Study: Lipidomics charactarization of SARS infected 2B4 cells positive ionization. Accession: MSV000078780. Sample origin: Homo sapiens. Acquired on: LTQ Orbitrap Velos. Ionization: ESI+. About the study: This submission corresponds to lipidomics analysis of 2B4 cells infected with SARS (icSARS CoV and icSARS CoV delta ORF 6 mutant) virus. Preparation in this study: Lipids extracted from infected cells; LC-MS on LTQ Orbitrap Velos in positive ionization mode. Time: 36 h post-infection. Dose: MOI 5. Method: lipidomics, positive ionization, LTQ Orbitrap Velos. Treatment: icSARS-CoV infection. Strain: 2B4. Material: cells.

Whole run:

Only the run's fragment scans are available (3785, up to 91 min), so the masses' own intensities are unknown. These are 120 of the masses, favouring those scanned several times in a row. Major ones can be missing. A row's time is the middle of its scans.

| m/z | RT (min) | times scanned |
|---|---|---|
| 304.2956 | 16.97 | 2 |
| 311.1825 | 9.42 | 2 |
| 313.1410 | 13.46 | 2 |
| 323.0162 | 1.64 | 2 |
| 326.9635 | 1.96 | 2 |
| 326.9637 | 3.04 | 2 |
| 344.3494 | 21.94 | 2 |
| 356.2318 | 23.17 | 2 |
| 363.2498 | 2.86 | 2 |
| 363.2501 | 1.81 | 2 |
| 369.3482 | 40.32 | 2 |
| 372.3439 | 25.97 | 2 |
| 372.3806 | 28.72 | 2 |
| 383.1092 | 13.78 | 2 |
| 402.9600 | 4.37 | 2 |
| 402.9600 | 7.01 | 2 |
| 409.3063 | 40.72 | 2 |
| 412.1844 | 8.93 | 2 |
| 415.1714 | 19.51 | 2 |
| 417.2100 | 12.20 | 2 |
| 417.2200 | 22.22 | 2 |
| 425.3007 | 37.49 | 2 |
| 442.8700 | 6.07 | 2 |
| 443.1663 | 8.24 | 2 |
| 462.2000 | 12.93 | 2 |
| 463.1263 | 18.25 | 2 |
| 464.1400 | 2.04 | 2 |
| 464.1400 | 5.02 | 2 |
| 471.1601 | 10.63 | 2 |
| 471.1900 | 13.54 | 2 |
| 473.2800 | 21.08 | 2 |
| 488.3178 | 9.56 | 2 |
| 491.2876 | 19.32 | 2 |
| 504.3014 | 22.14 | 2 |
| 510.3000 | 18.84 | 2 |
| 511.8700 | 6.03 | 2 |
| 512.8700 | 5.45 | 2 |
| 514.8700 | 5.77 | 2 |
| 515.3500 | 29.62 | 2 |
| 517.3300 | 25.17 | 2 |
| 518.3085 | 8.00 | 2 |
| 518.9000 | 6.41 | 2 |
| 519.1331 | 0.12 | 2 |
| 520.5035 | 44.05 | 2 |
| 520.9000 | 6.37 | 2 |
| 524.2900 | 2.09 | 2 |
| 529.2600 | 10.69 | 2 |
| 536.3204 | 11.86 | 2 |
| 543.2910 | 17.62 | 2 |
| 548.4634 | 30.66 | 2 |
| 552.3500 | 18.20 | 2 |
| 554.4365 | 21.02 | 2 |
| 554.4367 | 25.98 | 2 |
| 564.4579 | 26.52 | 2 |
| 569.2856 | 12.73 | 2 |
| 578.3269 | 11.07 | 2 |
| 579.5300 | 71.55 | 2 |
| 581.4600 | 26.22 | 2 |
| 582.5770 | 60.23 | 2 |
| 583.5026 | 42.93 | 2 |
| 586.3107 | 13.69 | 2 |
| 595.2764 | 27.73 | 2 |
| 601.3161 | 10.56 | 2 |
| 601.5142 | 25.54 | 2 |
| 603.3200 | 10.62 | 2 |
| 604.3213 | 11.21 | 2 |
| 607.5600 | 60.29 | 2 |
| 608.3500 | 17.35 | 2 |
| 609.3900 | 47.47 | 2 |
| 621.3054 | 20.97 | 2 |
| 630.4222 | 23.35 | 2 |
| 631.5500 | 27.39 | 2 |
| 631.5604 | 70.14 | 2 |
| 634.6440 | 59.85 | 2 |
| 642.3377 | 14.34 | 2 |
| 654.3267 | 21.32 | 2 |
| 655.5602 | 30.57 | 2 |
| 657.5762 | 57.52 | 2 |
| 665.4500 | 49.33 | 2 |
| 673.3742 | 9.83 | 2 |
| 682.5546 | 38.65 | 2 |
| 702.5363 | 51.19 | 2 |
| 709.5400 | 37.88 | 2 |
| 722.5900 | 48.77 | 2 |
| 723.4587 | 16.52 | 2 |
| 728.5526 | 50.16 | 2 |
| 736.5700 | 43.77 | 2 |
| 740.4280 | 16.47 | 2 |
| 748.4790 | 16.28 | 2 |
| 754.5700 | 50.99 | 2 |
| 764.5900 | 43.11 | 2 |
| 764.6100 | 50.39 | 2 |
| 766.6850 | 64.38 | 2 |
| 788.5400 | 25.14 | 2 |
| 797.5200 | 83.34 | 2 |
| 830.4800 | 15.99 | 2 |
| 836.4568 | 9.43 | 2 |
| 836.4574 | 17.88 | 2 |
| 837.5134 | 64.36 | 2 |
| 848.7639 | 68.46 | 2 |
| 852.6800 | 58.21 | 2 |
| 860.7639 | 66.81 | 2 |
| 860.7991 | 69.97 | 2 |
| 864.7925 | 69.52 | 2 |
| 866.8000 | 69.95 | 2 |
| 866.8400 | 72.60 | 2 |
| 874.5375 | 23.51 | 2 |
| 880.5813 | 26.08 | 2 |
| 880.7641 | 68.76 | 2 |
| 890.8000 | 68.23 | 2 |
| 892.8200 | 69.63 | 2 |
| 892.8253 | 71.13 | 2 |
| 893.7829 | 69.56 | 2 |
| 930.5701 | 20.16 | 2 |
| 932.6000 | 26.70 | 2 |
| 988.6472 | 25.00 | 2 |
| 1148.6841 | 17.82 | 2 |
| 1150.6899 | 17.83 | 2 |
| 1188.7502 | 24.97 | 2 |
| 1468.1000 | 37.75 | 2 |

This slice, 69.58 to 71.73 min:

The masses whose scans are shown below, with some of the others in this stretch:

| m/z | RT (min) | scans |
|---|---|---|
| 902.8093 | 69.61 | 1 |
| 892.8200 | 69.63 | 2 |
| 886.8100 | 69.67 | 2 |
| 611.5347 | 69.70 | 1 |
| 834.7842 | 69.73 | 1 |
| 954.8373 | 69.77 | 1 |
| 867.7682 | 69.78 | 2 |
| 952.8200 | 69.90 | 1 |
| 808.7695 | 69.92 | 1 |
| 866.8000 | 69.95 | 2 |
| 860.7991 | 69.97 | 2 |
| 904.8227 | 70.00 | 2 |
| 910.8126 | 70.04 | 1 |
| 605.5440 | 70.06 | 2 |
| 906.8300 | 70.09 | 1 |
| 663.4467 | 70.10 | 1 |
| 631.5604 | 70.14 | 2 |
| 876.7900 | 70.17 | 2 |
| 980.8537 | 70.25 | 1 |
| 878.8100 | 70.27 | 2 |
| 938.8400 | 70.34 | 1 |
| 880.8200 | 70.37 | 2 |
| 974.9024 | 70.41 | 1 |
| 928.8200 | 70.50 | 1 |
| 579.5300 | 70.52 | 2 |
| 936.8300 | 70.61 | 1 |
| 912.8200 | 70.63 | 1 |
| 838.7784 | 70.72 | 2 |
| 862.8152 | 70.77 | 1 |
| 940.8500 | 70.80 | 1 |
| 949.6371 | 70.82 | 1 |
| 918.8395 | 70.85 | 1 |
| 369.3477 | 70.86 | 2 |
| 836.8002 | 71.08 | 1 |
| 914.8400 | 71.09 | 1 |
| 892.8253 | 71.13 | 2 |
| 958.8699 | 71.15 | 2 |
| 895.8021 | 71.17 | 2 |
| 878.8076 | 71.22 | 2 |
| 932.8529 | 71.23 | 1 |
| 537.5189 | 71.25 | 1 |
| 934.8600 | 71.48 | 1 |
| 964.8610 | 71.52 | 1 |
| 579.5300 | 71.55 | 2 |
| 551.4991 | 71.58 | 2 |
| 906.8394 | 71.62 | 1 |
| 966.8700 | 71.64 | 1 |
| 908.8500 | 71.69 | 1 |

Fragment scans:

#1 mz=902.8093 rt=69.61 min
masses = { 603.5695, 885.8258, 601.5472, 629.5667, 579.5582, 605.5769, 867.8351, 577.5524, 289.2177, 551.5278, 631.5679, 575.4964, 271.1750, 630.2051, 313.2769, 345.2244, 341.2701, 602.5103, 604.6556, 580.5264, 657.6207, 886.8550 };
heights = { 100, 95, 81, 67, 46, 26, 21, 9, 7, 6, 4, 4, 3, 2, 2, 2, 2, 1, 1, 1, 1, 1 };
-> Ion formula C57H108NO6+; adduct and structure open. A better scan would help confirm this.

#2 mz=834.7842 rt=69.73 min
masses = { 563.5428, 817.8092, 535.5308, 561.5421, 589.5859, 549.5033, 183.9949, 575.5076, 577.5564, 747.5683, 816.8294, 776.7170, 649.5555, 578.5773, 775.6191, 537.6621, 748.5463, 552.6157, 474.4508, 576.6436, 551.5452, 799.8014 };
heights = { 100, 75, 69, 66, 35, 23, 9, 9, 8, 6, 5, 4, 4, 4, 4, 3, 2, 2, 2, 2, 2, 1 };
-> Ion formula probably C53H104NO5+. A better scan would help confirm this.

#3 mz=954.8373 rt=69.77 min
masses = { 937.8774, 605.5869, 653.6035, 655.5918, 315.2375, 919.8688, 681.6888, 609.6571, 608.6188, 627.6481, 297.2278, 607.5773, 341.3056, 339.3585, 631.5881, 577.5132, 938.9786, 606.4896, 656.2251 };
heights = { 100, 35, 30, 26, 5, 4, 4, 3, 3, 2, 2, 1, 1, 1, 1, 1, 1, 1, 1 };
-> Ion formula C61H112NO6+; adduct and structure open. A better scan would help confirm this. Much of the strong signal is not assigned to this ion.

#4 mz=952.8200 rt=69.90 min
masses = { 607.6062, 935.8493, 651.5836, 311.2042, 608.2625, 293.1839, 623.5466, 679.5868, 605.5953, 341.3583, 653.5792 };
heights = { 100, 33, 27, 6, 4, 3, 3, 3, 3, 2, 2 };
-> Ion formula C61H110NO6+; adduct and structure open. A better scan would help confirm this.

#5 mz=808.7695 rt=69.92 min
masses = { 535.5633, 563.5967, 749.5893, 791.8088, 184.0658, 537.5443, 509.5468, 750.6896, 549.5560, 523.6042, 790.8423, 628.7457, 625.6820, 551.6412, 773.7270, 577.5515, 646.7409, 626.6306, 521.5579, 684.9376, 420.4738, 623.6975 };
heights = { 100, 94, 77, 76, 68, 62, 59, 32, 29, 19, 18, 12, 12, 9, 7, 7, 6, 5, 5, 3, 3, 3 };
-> Ion formula probably C51H102NO5+.

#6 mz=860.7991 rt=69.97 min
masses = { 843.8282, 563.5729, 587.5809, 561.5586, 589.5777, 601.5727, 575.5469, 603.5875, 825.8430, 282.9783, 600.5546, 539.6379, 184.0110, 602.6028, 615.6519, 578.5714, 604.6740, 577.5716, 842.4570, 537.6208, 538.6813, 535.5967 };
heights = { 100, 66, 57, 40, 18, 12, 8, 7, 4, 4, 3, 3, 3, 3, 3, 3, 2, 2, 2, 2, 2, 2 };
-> Ion formula C55H106NO5+; adduct and structure open. A better scan would help confirm this.

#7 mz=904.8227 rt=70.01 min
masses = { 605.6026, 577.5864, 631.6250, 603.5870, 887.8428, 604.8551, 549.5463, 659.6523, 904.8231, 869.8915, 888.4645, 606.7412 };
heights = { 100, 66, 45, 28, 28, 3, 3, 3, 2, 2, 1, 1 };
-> Ion formula probably C57H110NO6+.

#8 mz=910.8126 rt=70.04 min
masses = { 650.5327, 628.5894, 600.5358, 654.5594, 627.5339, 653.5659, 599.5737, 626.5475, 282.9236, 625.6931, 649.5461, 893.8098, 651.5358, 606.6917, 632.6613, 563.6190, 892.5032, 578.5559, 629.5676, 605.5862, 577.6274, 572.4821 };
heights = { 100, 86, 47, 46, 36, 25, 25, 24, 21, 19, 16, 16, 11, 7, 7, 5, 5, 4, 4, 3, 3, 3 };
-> Ion formula probably C59H108NO5+. A better scan would help confirm this.

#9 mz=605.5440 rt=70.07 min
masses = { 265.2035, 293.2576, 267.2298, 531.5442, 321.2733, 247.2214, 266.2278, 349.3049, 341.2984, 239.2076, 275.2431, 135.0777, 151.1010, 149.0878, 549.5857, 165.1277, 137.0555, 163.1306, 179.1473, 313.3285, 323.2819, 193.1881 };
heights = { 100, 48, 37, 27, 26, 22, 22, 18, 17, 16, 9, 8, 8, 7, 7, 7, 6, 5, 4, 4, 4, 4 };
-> Ion formula probably C39H73O4+. A better scan would help confirm this.

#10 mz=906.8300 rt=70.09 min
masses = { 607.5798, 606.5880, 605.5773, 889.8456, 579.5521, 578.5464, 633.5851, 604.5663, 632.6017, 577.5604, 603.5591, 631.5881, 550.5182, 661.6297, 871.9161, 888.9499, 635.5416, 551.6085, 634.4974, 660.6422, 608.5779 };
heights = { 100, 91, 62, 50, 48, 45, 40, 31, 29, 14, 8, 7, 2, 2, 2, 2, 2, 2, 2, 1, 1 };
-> Ion formula probably C57H110NO6+. What was isolated is the M+2 isotope of that ion.

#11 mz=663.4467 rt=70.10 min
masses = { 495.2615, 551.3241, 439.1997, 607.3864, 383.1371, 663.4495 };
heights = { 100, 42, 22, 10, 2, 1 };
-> Likely Tris(2,4-di-tert-butylphenyl)phosphate, CC(C)(C)c1ccc(OP(=O)(Oc2ccc(C(C)(C)C)cc2C(C)(C)C)Oc2ccc(C(C)(C)C)cc2C(C)(C)C)c(C(C)(C)C)c1 or a close isomer (C42H63O4P, [M+H]+). Confidence 0.75. Likely class: Organic phosphoric acids and derivatives.
Annotated peaks: 663.4495: precursor; 607.3864: C38H56O4P+ (loss of C4H8); 551.3241: C34H48O4P+ (loss of C8H16); 495.2615: C30H40O4P+ (loss of C12H24); 439.1997: C26H32O4P+
Chance of each structure for C42H63O4P [M+H]+: Tris(2,4-di-tert-butylphenyl)phosphate, CC(C)(C)c1ccc(OP(=O)(Oc2ccc(C(C)(C)C)cc2C(C)(C)C)Oc2ccc(C(C)(C)C)cc2C(C)(C)C)c(C(C)(C)C)c1: 43%; tris(3,5-ditert-butylphenyl) phosphate, CC(C)(C)c1cc(OP(=O)(Oc2cc(C(C)(C)C)cc(C(C)(C)C)c2)Oc2cc(C(C)(C)C)cc(C(C)(C)C)c2)cc(C(C)(C)C)c1: 4%; something else: 53%

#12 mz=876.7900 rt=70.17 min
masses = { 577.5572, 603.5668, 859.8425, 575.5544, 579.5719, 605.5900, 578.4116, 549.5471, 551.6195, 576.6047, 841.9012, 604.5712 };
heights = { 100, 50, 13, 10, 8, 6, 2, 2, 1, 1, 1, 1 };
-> Ion formula C55H106NO6+; adduct and structure open. A better scan would help confirm this.

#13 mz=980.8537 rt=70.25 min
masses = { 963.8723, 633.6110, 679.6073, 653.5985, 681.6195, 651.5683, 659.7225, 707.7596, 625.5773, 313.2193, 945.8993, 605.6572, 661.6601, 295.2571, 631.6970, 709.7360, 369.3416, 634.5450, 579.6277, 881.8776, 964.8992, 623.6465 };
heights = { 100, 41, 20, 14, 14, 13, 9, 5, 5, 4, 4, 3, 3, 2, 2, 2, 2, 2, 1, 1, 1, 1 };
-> Ion formula probably C63H114NO6+. A better scan would help confirm this.

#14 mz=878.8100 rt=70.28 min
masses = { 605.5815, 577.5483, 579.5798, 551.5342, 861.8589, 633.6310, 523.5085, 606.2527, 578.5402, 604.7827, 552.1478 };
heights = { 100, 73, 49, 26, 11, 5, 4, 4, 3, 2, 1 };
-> Ion formula probably C55H108NO6+.

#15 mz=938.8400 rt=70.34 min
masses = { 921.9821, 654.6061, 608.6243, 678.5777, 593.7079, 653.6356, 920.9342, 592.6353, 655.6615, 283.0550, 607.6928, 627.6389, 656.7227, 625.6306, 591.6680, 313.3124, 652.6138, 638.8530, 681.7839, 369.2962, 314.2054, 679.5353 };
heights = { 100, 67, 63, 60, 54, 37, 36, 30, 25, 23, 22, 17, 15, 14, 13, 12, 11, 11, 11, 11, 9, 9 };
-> Ion formula probably C61H110NO5+. What was isolated is the M+2 isotope of that ion.

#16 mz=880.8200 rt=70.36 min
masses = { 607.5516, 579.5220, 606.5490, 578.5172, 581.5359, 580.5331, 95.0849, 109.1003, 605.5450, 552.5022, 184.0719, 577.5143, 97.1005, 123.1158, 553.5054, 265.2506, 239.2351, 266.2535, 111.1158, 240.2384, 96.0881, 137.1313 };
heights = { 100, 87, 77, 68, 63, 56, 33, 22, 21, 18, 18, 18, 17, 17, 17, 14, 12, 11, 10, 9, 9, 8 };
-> Fragments with one fitting formula: 137.1313 C10H17+, 123.1158 C9H15+, 111.1158 C8H15+, 109.1003 C8H13+, 97.1005 C7H13+, 95.0849 C7H11+.

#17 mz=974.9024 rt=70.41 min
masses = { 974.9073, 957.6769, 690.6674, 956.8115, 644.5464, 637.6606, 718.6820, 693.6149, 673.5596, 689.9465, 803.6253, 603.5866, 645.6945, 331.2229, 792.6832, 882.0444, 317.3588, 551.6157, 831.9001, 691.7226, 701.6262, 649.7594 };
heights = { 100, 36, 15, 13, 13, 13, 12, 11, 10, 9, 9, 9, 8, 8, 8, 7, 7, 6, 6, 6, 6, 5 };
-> Ion formula probably C62H120NO6+.

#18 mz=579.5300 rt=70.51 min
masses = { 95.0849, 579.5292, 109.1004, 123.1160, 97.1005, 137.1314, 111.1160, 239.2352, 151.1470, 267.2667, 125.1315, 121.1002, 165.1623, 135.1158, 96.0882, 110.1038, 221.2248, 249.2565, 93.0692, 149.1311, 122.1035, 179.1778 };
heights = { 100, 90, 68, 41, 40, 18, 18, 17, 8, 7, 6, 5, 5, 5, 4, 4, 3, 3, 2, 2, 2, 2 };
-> Ion formula C37H71O4+; adduct and structure open. Confidence 1.00. Likely class: Glycerolipids.
Annotated peaks: 579.5292: precursor; 267.2667: C18H35O+; 239.2352: C16H31O+; 165.1623: C12H21+; 151.1470: C11H19+; 137.1314: C10H17+; 135.1158: C10H15+; 125.1315: C9H17+; 123.1160: C9H15+; 121.1002: C9H13+; 111.1160: C8H15+; 109.1004: C8H13+; 97.1005: C7H13+; 95.0849: C7H11+

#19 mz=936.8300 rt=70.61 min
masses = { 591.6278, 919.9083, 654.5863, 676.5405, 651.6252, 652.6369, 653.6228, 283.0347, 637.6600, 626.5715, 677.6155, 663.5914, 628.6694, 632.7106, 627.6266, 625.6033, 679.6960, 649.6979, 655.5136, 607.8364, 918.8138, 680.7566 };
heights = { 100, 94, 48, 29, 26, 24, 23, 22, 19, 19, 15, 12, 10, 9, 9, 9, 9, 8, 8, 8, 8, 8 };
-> Ion formula probably C61H110NO5+.

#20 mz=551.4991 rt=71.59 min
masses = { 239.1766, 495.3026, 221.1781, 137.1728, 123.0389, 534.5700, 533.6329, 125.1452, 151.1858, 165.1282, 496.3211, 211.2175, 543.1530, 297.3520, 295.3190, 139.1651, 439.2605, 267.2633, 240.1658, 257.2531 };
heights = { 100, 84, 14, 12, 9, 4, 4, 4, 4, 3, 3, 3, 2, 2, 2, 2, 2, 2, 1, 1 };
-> Ion formula C35H67O4+; adduct and structure open. A better scan would help confirm this.

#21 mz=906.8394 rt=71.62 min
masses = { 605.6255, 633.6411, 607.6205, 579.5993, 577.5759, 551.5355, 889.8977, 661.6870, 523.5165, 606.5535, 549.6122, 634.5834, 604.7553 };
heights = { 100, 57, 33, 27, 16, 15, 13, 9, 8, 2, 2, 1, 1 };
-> Ion formula C57H112NO6+; adduct and structure open. A better scan would help confirm this.

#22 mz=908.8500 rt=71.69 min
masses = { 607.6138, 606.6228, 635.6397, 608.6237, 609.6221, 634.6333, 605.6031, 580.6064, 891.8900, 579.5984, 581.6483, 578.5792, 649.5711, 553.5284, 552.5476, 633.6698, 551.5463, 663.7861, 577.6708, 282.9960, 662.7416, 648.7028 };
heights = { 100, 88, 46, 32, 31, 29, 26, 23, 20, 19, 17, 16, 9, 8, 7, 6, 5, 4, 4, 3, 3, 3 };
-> Ion formula probably C57H112NO6+. What was isolated is the M+2 isotope of that ion.

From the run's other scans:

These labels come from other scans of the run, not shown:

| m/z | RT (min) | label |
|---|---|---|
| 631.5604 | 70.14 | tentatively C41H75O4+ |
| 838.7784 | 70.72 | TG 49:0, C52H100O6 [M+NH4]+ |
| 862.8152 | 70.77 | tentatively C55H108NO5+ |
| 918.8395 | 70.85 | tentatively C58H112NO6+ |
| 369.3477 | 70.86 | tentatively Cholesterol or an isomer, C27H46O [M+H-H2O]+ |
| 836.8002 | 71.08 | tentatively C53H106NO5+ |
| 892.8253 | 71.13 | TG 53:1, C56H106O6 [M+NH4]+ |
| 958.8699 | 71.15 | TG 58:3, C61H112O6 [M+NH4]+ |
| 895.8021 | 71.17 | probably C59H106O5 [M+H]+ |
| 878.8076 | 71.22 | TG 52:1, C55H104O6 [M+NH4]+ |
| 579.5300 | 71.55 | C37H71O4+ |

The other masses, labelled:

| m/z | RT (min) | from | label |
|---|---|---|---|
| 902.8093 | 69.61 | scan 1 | probably C57H108NO6+ |
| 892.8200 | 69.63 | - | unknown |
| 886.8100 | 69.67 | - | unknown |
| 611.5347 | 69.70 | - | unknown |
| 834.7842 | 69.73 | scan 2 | tentatively C53H104NO5+ |
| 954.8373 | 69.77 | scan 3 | probably C61H112NO6+ (the spectrum may be mixed) |
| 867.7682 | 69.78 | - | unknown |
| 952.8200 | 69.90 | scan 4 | probably C61H110NO6+ |
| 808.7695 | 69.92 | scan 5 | tentatively C51H102NO5+ |
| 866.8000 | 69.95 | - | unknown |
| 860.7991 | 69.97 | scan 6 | probably C55H106NO5+ |
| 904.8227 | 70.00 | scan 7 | tentatively C57H110NO6+ |
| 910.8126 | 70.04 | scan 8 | tentatively C59H108NO5+ |
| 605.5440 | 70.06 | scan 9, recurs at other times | tentatively C39H73O4+ (perhaps background, or a peak's tail) |
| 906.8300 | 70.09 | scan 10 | perhaps an isotope peak of C57H110NO6+ |
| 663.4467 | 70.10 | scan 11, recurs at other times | likely Tris(2,4-di-tert-butylphenyl)phosphate or an isomer, C42H63O4P [M+H]+, usually a lab contaminant (perhaps background, or a peak's tail) |
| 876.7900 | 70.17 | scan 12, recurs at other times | probably C55H106NO6+ (perhaps background, or a peak's tail) |
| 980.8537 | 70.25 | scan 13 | tentatively C63H114NO6+ |
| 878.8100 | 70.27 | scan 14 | tentatively C55H108NO6+ |
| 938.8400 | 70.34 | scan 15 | perhaps an isotope peak of C61H110NO5+ |
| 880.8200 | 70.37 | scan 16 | unknown |
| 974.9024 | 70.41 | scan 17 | tentatively C62H120NO6+ |
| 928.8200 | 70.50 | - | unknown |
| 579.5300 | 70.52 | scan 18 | C37H71O4+ |
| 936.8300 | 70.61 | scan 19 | tentatively C61H110NO5+ |
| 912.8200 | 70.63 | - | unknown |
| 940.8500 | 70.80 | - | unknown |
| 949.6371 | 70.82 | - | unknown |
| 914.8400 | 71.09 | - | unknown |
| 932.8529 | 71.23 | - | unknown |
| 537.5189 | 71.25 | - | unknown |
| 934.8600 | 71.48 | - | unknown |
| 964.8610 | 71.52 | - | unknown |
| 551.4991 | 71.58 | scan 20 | probably C35H67O4+ |
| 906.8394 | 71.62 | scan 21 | probably C57H112NO6+ |
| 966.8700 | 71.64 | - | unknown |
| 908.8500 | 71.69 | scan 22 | perhaps an isotope peak of C57H112NO6+ |